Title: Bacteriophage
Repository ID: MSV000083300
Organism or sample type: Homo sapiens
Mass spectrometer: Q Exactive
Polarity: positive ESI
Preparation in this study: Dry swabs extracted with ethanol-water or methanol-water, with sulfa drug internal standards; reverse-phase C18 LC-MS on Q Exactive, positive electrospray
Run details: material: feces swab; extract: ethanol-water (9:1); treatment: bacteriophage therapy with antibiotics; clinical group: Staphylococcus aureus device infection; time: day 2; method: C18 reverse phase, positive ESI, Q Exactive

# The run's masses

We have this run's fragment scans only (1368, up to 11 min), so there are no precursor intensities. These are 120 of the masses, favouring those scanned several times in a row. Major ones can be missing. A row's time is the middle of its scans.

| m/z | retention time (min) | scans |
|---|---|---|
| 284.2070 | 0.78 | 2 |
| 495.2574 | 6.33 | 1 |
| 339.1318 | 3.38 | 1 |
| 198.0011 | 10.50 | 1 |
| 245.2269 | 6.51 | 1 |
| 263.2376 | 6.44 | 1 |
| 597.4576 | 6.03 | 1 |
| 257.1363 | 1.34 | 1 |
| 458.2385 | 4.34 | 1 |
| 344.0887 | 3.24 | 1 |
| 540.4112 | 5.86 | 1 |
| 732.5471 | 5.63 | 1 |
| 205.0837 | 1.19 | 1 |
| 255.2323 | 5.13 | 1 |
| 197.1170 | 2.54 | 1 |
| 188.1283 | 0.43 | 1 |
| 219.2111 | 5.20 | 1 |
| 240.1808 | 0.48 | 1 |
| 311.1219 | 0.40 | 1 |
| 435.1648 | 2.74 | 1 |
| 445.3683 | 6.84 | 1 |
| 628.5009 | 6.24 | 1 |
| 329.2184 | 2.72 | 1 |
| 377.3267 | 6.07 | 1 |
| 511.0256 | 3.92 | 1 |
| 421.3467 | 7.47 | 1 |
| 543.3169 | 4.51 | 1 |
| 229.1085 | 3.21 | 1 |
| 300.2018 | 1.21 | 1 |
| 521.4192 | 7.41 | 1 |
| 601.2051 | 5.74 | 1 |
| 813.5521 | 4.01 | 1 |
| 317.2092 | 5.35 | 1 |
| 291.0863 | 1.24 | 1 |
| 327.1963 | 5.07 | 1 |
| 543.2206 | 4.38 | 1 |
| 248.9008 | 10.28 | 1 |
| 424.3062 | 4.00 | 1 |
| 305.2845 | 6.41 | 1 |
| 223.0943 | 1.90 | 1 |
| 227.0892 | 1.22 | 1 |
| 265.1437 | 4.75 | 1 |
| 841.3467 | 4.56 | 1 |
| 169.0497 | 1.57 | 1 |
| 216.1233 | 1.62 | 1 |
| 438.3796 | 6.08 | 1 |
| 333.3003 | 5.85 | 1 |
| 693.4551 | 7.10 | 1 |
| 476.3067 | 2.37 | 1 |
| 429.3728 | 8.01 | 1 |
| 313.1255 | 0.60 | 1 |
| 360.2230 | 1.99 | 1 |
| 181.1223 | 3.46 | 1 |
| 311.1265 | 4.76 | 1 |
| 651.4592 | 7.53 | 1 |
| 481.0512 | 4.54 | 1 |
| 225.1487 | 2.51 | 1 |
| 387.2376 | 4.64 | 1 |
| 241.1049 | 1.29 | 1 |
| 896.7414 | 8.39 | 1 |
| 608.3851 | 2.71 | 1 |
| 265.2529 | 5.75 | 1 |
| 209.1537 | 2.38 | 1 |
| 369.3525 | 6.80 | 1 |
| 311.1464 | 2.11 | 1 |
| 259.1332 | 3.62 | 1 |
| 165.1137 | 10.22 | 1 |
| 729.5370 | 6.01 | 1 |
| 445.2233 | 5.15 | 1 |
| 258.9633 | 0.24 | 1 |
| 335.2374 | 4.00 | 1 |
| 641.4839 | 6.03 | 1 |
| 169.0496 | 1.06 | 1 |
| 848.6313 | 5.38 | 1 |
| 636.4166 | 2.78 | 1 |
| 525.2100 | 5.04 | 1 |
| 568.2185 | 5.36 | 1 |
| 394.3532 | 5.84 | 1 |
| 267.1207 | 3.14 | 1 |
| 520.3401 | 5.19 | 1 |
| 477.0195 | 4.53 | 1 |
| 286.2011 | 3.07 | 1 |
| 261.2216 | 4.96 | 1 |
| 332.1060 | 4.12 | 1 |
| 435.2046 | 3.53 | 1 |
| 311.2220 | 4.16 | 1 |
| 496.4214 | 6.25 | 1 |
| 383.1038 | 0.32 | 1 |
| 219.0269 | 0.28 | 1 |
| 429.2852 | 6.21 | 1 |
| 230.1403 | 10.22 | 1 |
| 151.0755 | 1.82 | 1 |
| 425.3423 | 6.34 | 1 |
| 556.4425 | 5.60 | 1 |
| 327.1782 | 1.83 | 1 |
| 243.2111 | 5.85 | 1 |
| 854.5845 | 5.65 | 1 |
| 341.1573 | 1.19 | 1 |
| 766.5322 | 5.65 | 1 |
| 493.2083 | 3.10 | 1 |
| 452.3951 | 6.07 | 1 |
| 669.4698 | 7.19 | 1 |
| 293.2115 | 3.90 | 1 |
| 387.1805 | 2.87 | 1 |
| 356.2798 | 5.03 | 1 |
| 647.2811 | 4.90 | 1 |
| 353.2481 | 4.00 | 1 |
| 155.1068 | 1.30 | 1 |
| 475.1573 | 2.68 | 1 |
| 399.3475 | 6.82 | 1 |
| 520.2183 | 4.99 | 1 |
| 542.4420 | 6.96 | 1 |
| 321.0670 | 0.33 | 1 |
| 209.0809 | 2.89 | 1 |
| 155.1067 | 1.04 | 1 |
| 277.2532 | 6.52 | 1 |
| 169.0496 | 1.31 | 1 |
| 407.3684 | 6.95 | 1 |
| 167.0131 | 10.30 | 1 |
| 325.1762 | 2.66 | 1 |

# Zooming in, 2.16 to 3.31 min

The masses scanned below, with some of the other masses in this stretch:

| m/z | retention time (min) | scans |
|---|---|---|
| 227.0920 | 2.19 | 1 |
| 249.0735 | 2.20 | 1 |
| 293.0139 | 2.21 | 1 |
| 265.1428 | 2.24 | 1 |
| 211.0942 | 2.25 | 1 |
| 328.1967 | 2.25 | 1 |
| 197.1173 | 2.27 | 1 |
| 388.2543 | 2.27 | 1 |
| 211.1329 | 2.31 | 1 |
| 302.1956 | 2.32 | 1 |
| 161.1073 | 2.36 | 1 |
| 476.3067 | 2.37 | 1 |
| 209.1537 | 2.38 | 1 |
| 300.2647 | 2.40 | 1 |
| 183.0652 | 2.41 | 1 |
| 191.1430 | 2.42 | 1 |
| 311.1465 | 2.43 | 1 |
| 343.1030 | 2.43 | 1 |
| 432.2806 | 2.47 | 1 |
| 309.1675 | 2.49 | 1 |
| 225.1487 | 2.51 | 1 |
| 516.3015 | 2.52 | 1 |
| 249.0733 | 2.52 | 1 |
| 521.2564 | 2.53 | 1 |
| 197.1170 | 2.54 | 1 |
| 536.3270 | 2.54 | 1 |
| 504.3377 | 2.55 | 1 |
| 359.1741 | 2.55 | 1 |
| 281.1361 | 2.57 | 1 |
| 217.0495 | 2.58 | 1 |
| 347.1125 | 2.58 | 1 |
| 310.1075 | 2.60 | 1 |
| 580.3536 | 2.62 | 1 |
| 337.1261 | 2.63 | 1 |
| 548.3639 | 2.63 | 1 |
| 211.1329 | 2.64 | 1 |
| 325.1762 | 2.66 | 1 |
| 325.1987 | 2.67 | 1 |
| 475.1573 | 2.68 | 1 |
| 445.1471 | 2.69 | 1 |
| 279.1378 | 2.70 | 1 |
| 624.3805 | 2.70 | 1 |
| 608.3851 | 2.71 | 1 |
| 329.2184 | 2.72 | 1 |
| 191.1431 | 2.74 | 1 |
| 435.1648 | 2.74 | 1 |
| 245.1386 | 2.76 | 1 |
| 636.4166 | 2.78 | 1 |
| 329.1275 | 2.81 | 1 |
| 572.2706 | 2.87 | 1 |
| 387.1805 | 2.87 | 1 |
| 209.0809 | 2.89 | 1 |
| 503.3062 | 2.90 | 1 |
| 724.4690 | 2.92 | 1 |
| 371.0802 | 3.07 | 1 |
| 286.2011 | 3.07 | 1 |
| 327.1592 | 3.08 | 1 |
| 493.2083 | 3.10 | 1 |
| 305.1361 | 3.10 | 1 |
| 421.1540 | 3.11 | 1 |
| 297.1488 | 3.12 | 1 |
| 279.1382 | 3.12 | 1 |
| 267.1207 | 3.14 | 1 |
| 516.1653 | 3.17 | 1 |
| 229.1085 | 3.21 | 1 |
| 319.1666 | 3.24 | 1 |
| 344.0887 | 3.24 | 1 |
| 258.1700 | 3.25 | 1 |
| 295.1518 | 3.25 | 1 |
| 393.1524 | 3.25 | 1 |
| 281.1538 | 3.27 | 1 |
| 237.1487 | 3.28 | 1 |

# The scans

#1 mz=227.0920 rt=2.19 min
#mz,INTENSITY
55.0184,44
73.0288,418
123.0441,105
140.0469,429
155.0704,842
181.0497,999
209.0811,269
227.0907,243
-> Likely COc1cc(C(=O)CCO)cc(OC)c1O (C11H14O5, [M+H]+). Estimated probability 0.73.
Possible structures for C11H14O5 [M+H]+ (probability): 0.73 COc1cc(C(=O)CCO)cc(OC)c1O; 0.27 none of these
Annotated peaks: 227.0907: C11H15O5+ (precursor); 209.0811: C11H13O4+; 181.0497: C9H9O4+; 155.0704: C8H11O3+ from *c1cc(OC)c(O)c(OC)c1; 140.0469: C7H8O3+•; 123.0441: C7H7O2+; 73.0288: C3H5O2+; 55.0184: C3H3O+

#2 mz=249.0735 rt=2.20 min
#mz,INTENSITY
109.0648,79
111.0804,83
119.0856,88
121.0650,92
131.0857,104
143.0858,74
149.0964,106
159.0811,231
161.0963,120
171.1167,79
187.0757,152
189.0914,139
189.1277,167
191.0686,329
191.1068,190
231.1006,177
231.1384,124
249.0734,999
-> Appears at about the same time as scan 1, and the two masses fit one molecule, C11H14O5, as [M+H]+ there and [M+Na]+ here. That would make the ion C11H14NaO5+.
Annotated peaks: 249.0734: C11H14NaO5+ (precursor); 191.0686: C9H12NaO3+; 131.0857: C10H11+; 121.0650: C8H9O+; 119.0856: C9H11+; 111.0804: C7H11O+; 109.0648: C7H9O+

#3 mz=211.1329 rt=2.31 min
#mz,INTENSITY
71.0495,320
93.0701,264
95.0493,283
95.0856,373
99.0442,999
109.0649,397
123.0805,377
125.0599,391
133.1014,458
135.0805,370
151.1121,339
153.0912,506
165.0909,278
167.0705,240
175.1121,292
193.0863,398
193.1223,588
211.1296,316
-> The ion is C12H19O3+. Estimated probability 1.00.
Annotated peaks: 193.1223: C12H17O2+; 175.1121: C12H15O+; 167.0705: C9H11O3+; 165.0909: C10H13O2+; 153.0912: C9H13O2+; 151.1121: C10H15O+; 135.0805: C9H11O+; 133.1014: C10H13+; 125.0599: C7H9O2+; 123.0805: C8H11O+; 109.0649: C7H9O+; 99.0442: C5H7O2+; 95.0856: C7H11+; 95.0493: C6H7O+; 93.0701: C7H9+; 71.0495: C4H7O+

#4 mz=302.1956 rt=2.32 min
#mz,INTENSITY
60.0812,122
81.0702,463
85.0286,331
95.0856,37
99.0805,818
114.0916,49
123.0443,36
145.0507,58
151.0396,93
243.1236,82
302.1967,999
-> [M+H]+ of CAR 8:1;O, C15H27NO5 (rule-based lipid annotation).
Annotated peaks: 302.1967: C15H28NO5+ (precursor); 243.1236: C12H19O5+; 151.0396: C8H7O3+; 145.0507: C6H9O4+; 123.0443: C7H7O2+; 114.0916: C6H12NO+; 99.0805: C6H11O+; 95.0856: C7H11+; 85.0286: C4H5O2+; 81.0702: C6H9+; 60.0812: C3H10N+

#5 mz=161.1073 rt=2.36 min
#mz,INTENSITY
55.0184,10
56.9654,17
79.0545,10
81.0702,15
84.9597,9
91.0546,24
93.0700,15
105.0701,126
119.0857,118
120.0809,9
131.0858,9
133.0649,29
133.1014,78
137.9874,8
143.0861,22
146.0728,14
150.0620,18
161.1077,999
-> The ion is C10H13N2+. Estimated probability 0.98.
Annotated peaks: 161.1077: C10H13N2+ (precursor); 120.0809: C8H10N+; 119.0857: C9H11+; 105.0701: C8H9+; 93.0700: C7H9+; 91.0546: C7H7+; 81.0702: C6H9+; 79.0545: C6H7+

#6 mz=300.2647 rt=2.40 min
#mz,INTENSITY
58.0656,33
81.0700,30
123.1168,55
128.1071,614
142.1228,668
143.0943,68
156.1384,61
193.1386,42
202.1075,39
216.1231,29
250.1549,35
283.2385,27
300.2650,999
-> C16H34N3O2+ fits the precursor's mass; [M+H]+ of C16H33N3O2. Structure not assigned.
Annotated peaks: 300.2650: C16H34N3O2+ (precursor); 283.2385: C16H31N2O2+; 156.1384: C9H18NO+; 142.1228: C8H16NO+; 128.1071: C7H14NO+; 123.1168: C9H15+; 81.0700: C6H9+; 58.0656: C3H8N+

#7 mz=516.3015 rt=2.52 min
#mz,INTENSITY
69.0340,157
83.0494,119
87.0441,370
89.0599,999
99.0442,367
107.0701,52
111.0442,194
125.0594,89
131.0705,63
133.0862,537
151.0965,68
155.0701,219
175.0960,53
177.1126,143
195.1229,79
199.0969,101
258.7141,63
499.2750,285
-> Tentative composition C22H46NO12+. Estimated probability 0.69.
Possible structures for C22H42O12 [M+NH4]+ (probability): 0.28 OCCOCCOCCOCCOC1COC2C(OCCOCCOCCOCCO)COC12; 0.06 O=C(CCCCC(=O)OCCOCCOCCOCCO)OCCOCCOCCOCCO; 0.03 OCCOCCOCCOCCOCCOC1COC2C(OCCOCCOCCO)COC12 (in silico); 0.63 none of these
Annotated peaks: 499.2750: C22H43O12+; 199.0969: C10H15O4+; 195.1229: C8H19O5+; 177.1126: C8H17O4+; 175.0960: C8H15O4+; 155.0701: C8H11O3+; 151.0965: C6H15O4+; 133.0862: C6H13O3+; 131.0705: C6H11O3+; 125.0594: C7H9O2+; 111.0442: C6H7O2+; 107.0701: C4H11O3+; 99.0442: C5H7O2+; 89.0599: C4H9O2+; 87.0441: C4H7O2+; 83.0494: C5H7O+; 69.0340: C4H5O+

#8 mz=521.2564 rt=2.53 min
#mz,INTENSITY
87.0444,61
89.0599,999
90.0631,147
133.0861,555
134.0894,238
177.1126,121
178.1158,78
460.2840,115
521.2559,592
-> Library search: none. No confident formula. By mass alone: 133.0861 C6H13O3+, 89.0599 C4H9O2+, 87.0444 C4H7O2+. Possible markers: 133.0861 (polyethylene glycol unit), 89.0599 (polyethylene glycol unit).

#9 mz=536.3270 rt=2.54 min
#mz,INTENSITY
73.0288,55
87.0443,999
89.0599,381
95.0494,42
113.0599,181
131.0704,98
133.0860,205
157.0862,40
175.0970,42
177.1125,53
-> C22H50NO13+; most likely C22H46O13 as [M+NH4]+. No structure assigned. Estimated probability 0.84.
Annotated peaks: 177.1125: C8H17O4+; 175.0970: C8H15O4+; 157.0862: C8H13O3+; 133.0860: C6H13O3+; 131.0704: C6H11O3+; 113.0599: C6H9O2+; 95.0494: C6H7O+; 89.0599: C4H9O2+; 87.0443: C4H7O2+; 73.0288: C3H5O2+

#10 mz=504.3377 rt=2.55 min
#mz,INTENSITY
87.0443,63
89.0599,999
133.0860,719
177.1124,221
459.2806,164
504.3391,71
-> Tentatively CCOCCOCCOCCOCCOCCOCCOCCOCCOCCOCCO (C22H46O11, [M+NH4]+). Estimated probability 0.64.
Possible structures for C22H46O11 [M+NH4]+ (probability): 0.64 CCOCCOCCOCCOCCOCCOCCOCCOCCOCCOCCO; 0.03 OCCOCCOCCOCCOCCCCOCCOCCOCCOCCOCCO; 0.33 none of these
Annotated peaks: 504.3391: C22H50NO11+ (precursor); 459.2806: C20H43O11+; 177.1124: C8H17O4+; 133.0860: C6H13O3+; 89.0599: C4H9O2+; 87.0443: C4H7O2+

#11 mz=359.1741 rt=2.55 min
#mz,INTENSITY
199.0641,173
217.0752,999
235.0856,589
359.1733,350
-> Likely metal adduct ion. Estimated probability 0.77.

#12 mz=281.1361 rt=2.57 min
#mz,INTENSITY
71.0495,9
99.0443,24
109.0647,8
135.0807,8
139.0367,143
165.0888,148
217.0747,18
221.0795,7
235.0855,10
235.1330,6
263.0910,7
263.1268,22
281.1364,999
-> C13H22NaO5+; most likely C13H22O5 as [M+Na]+. No structure assigned. Estimated probability 0.73.
Annotated peaks: 281.1364: C13H22NaO5+ (precursor); 263.1268: C13H20NaO4+; 221.0795: C10H14NaO4+; 165.0888: C8H14NaO2+; 139.0367: C5H8NaO3+; 135.0807: C9H11O+; 109.0647: C7H9O+; 99.0443: C5H7O2+; 71.0495: C4H7O+

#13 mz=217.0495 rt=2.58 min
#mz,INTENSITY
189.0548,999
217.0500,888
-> The ion is C12H9O4+. Estimated probability 0.99.
Annotated peaks: 217.0500: C12H9O4+ (precursor); 189.0548: C11H9O3+

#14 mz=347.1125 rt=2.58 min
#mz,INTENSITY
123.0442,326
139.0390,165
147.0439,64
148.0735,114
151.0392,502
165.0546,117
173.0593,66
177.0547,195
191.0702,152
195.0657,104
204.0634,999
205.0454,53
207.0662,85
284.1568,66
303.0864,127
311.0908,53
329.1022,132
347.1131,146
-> Tentative composition C18H19O7+. Estimated probability 0.87.
Annotated peaks: 347.1131: C18H19O7+ (precursor); 329.1022: C18H17O6+; 311.0908: C18H15O5+; 303.0864: C16H15O6+; 207.0662: C11H11O4+; 195.0657: C10H11O4+; 191.0702: C11H11O3+; 177.0547: C10H9O3+; 173.0593: C11H9O2+; 165.0546: C9H9O3+; 151.0392: C8H7O3+; 147.0439: C9H7O2+; 139.0390: C7H7O3+; 123.0442: C7H7O2+

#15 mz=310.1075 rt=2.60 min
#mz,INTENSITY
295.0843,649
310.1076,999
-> Tentative composition C18H16NO4+. Estimated probability 0.86.
Annotated peaks: 310.1076: C18H16NO4+ (precursor); 295.0843: C17H13NO4+•

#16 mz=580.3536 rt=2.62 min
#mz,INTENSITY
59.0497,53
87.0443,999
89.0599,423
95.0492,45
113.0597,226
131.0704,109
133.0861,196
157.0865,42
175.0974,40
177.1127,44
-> Tentative composition C24H54NO14+. Estimated probability 0.66.
Possible structures for C24H50O14 [M+NH4]+ (probability): 0.20 OCCOCCOCCOCCOCCOCCOCCOCCOCCOCCOCCOCCOO; 0.04 OCCOCCOCCOCCOCCOCCOOCCOCCOCCOCCOCCOCCO; 0.76 none of these
Annotated peaks: 177.1127: C8H17O4+; 175.0974: C8H15O4+; 157.0865: C8H13O3+; 133.0861: C6H13O3+; 131.0704: C6H11O3+; 113.0597: C6H9O2+; 95.0492: C6H7O+; 89.0599: C4H9O2+; 87.0443: C4H7O2+; 59.0497: C3H7O+

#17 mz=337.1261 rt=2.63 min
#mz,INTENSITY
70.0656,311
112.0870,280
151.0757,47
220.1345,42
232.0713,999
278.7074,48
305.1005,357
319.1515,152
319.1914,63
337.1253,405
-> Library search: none. Ranked ion formulas (unconfirmed): C13H17N6O5+ 0.41. Losses from the precursor: CH4O to 305.1005. By mass alone: 112.0870 C5H10N3+, 70.0656 C4H8N+. Possible markers: 70.0656 (proline immonium).

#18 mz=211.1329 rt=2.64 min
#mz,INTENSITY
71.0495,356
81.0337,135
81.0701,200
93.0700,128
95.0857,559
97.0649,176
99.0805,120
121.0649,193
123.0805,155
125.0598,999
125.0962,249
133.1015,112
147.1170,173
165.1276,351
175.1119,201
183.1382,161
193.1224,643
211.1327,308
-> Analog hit: 2-(6-hydroxy-6-methyloctyl)-2H-furan-5-one | CCC(C)(O)CCCCCC1C=CC(=O)O1 | [M+H-H2O]+ | delta +1.9793 | +O -CH2. 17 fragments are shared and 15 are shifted. Ion formula C12H19O3+. The formula is firmer than the structure.
Annotated peaks: 211.1327: C12H19O3+ (precursor); 193.1224: C12H17O2+; 175.1119: C12H15O+; 165.1276: C11H17O+; 147.1170: C11H15+; 133.1015: C10H13+; 125.0962: C8H13O+; 125.0598: C7H9O2+; 123.0805: C8H11O+; 121.0649: C8H9O+; 99.0805: C6H11O+; 97.0649: C6H9O+; 95.0857: C7H11+; 93.0700: C7H9+; 81.0701: C6H9+; 81.0337: C5H5O+; 71.0495: C4H7O+

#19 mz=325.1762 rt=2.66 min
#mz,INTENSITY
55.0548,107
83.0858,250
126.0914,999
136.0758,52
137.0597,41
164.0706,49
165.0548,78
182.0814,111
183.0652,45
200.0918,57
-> Tentative composition C16H25N2O5+. Estimated probability 0.58.
Annotated peaks: 200.0918: C9H14NO4+; 183.0652: C9H11O4+; 182.0814: C9H12NO3+; 165.0548: C9H9O3+; 164.0706: C9H10NO2+; 137.0597: C8H9O2+; 136.0758: C8H10NO+; 126.0914: C7H12NO+; 83.0858: C6H11+; 55.0548: C4H7+

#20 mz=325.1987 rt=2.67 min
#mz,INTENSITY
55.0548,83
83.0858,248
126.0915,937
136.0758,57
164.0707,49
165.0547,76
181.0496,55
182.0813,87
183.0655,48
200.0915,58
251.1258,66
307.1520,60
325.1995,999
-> Tentative composition C16H30NaO5+. This scan alone may not settle the call.

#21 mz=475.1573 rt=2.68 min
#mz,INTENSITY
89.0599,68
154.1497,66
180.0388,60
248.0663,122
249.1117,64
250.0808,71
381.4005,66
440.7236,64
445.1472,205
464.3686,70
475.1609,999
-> C22H28NaO10+; most likely C22H28O10 as [M+Na]+. No structure assigned. This scan alone may not settle the call. Estimated probability 0.91.
Possible structures for C22H28O10 [M+Na]+ (probability): 0.10 COc1cc(C(O)C(CO)Oc2c(OC)cc(C(=O)CCO)cc2OC)cc(OC)c1O (in silico); 0.03 COc1cc(C(O)C(CO)Oc2c(OC)cc(C3OC3CO)cc2OC)cc(OC)c1O (in silico); 0.87 none of these
Annotated peaks: 475.1609: C22H28NaO10+ (precursor); 445.1472: C21H26NaO9+; 250.0808: C11H15NaO5+•; 249.1117: C14H17O4+; 248.0663: C11H13NaO5+•; 89.0599: C4H9O2+

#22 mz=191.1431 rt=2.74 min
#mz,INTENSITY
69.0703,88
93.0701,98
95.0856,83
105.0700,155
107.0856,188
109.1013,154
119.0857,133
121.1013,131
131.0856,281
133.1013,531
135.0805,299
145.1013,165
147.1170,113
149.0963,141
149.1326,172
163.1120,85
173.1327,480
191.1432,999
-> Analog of b-Caryophyllene oxide (C=C1CCC2OC2(C)CCC2C1CC2(C)C); mass difference -30.0470, -C2H6. (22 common, 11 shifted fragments) Likely C13H18O, observed as [M+H]+. The link is tentative.
Annotated peaks: 191.1432: C13H19O+ (precursor); 173.1327: C13H17+; 149.1326: C11H17+; 149.0963: C10H13O+; 147.1170: C11H15+; 145.1013: C11H13+; 135.0805: C9H11O+; 133.1013: C10H13+; 131.0856: C10H11+; 121.1013: C9H13+; 119.0857: C9H11+; 109.1013: C8H13+; 107.0856: C8H11+; 105.0700: C8H9+; 95.0856: C7H11+; 93.0701: C7H9+; 69.0703: C5H9+

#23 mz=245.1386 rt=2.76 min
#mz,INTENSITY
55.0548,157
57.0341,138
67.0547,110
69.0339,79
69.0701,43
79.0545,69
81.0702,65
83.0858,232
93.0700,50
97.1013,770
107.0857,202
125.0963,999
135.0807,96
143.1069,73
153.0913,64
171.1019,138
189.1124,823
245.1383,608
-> Level 3: related to the [M+H]+ ion of Diethyl 2-methyl-3-oxosuccinate, CCOC(=O)C(=O)C(C)C(=O)OCC, with +C3H6 (+42.0470 Da). 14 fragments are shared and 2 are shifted. Ion C12H21O5+, neutral C12H20O5. Treat the relationship as a lead only.
Annotated peaks: 245.1383: C12H21O5+ (precursor); 189.1124: C9H17O4+; 171.1019: C9H15O3+; 153.0913: C9H13O2+; 135.0807: C9H11O+; 125.0963: C8H13O+; 107.0857: C8H11+; 97.1013: C7H13+; 93.0700: C7H9+; 83.0858: C6H11+; 81.0702: C6H9+; 79.0545: C6H7+; 69.0701: C5H9+; 69.0339: C4H5O+; 67.0547: C5H7+; 57.0341: C3H5O+; 55.0548: C4H7+

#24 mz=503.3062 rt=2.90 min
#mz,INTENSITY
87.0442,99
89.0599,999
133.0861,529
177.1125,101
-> undecaethylene glycol, C22H46O12, [M+H]+, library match (level 2). SMILES OCCOCCOCCOCCOCCOCCOCCOCCOCCOCCOCCO.
Annotated peaks: 177.1125: C8H17O4+ from *CCOCCOCCOCCO; 133.0861: C6H13O3+ from *CCOCCOCCO; 89.0599: C4H9O2+ from *CCOCCO; 87.0442: C4H7O2+

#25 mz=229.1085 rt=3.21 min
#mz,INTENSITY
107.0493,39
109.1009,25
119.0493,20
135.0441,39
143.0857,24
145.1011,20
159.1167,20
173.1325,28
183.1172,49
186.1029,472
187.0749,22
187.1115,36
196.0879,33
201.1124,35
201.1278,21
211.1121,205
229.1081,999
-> Tentative composition C12H13N4O+. The call may need more than this one scan. Estimated probability 0.79.
Annotated peaks: 229.1081: C12H13N4O+ (precursor); 186.1029: C11H12N3+; 119.0493: C8H7O+; 107.0493: C7H7O+

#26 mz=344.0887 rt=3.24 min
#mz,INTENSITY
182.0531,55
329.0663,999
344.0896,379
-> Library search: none. Ranked ion formulas (unconfirmed): C11H19N3NaO6S+ 0.16.

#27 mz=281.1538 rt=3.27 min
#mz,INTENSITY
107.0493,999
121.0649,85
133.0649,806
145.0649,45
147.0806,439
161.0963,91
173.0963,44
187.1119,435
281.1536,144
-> The ion is C19H21O2+. Estimated probability 0.98.
Annotated peaks: 281.1536: C19H21O2+ (precursor); 187.1119: C13H15O+; 173.0963: C12H13O+; 161.0963: C11H13O+; 147.0806: C10H11O+; 145.0649: C10H9O+; 133.0649: C9H9O+; 121.0649: C8H9O+; 107.0493: C7H7O+

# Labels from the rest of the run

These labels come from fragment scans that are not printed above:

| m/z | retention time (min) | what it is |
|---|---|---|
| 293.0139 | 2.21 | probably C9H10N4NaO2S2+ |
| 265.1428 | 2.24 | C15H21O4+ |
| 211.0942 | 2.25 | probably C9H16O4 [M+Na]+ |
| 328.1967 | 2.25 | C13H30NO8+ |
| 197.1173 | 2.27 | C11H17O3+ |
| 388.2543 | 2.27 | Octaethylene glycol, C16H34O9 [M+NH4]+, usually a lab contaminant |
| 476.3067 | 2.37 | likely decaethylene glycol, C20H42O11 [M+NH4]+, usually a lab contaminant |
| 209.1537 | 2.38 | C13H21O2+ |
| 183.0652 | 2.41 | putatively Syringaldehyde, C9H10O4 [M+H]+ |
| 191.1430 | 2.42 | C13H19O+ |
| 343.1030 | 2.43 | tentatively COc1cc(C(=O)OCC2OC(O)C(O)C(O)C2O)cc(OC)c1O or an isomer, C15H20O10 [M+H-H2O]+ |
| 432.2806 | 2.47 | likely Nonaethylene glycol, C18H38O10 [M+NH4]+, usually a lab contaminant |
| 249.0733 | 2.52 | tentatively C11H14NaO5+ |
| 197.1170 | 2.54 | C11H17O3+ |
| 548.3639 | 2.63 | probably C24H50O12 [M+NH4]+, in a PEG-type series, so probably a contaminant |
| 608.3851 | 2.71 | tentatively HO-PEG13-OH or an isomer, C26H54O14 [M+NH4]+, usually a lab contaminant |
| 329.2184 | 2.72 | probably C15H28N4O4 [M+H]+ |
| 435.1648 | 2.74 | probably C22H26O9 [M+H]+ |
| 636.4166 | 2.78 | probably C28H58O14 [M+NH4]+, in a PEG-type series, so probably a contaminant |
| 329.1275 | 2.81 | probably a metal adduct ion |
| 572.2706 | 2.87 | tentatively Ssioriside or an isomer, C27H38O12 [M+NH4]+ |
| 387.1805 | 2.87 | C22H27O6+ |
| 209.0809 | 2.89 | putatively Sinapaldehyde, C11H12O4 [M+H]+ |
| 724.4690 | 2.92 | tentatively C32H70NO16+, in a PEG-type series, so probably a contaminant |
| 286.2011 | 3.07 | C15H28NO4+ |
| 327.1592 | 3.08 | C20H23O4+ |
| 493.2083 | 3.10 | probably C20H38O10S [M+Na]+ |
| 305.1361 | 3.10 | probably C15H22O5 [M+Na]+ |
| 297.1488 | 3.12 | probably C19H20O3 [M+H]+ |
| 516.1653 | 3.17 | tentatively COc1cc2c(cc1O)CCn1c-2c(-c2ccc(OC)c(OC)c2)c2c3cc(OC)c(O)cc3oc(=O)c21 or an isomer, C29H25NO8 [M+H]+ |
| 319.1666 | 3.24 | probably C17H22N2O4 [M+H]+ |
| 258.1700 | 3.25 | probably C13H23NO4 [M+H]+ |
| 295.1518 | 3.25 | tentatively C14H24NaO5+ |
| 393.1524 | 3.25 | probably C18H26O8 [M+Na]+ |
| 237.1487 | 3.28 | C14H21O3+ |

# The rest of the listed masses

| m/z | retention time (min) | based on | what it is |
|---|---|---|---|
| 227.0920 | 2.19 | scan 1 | likely COc1cc(C(=O)CCO)cc(OC)c1O, C11H14O5 [M+H]+ |
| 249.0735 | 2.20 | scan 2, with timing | probably [M+Na]+ of the molecule that gives 227.0920 (likely COc1cc(C(=O)CCO)cc(OC)c1O) |
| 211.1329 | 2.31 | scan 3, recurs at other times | C12H19O3+ (perhaps background, or a peak's tail) |
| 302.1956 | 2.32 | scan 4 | CAR 8:1;O, C15H27NO5 [M+H]+ |
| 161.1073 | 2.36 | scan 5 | C10H13N2+ |
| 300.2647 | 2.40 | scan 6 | probably C16H33N3O2 [M+H]+ |
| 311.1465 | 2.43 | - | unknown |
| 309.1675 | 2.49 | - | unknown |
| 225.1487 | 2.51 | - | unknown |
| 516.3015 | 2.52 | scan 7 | tentatively C22H46NO12+ |
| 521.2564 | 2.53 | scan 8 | unknown |
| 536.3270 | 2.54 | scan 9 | probably C22H46O13 [M+NH4]+, in a PEG-type series, so probably a contaminant |
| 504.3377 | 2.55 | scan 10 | tentatively CCOCCOCCOCCOCCOCCOCCOCCOCCOCCOCCO, C22H46O11 [M+NH4]+, usually a lab contaminant |
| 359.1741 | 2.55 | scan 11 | probably a metal adduct ion |
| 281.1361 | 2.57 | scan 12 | probably C13H22O5 [M+Na]+ |
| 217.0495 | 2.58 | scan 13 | C12H9O4+ |
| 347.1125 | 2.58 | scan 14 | tentatively C18H19O7+ |
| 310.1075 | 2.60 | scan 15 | tentatively C18H16NO4+ |
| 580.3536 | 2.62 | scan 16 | tentatively C24H54NO14+, in a PEG-type series, so probably a contaminant |
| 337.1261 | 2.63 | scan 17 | unknown |
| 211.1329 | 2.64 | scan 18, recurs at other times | C12H19O3+ (perhaps background, or a peak's tail) |
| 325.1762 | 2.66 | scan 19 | tentatively C16H25N2O5+ |
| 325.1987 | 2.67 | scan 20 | tentatively C16H30NaO5+ |
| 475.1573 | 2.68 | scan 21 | probably C22H28O10 [M+Na]+ |
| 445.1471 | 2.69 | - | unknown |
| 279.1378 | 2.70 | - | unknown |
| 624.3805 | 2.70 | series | probably a PEG-type polymer or detergent, in a series 44.026 Da apart in neutral mass |
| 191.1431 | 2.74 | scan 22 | probably C13H18O [M+H]+ |
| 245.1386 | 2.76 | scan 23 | probably C12H20O5 [M+H]+ |
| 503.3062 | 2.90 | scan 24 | putatively undecaethylene glycol, C22H46O12 [M+H]+, usually a lab contaminant |
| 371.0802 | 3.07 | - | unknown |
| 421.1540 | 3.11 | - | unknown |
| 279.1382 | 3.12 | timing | probably [M+H-H2O]+ of the molecule that gives 297.1488 (C19H20O3) |
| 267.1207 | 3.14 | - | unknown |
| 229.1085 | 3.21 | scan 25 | tentatively C12H13N4O+ |
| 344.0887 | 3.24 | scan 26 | unknown |
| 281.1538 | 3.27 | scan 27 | C19H21O2+ |

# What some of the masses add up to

- At 2.19 min, 2 masses probably come from one molecule, likely COc1cc(C(=O)CCO)cc(OC)c1O (C11H14O5): 227.0920 [M+H]+ and 249.0735 [M+Na]+.
- At 3.12 min, 2 masses probably come from one molecule, C19H20O3: 297.1488 [M+H]+ and 279.1382 [M+H-H2O]+.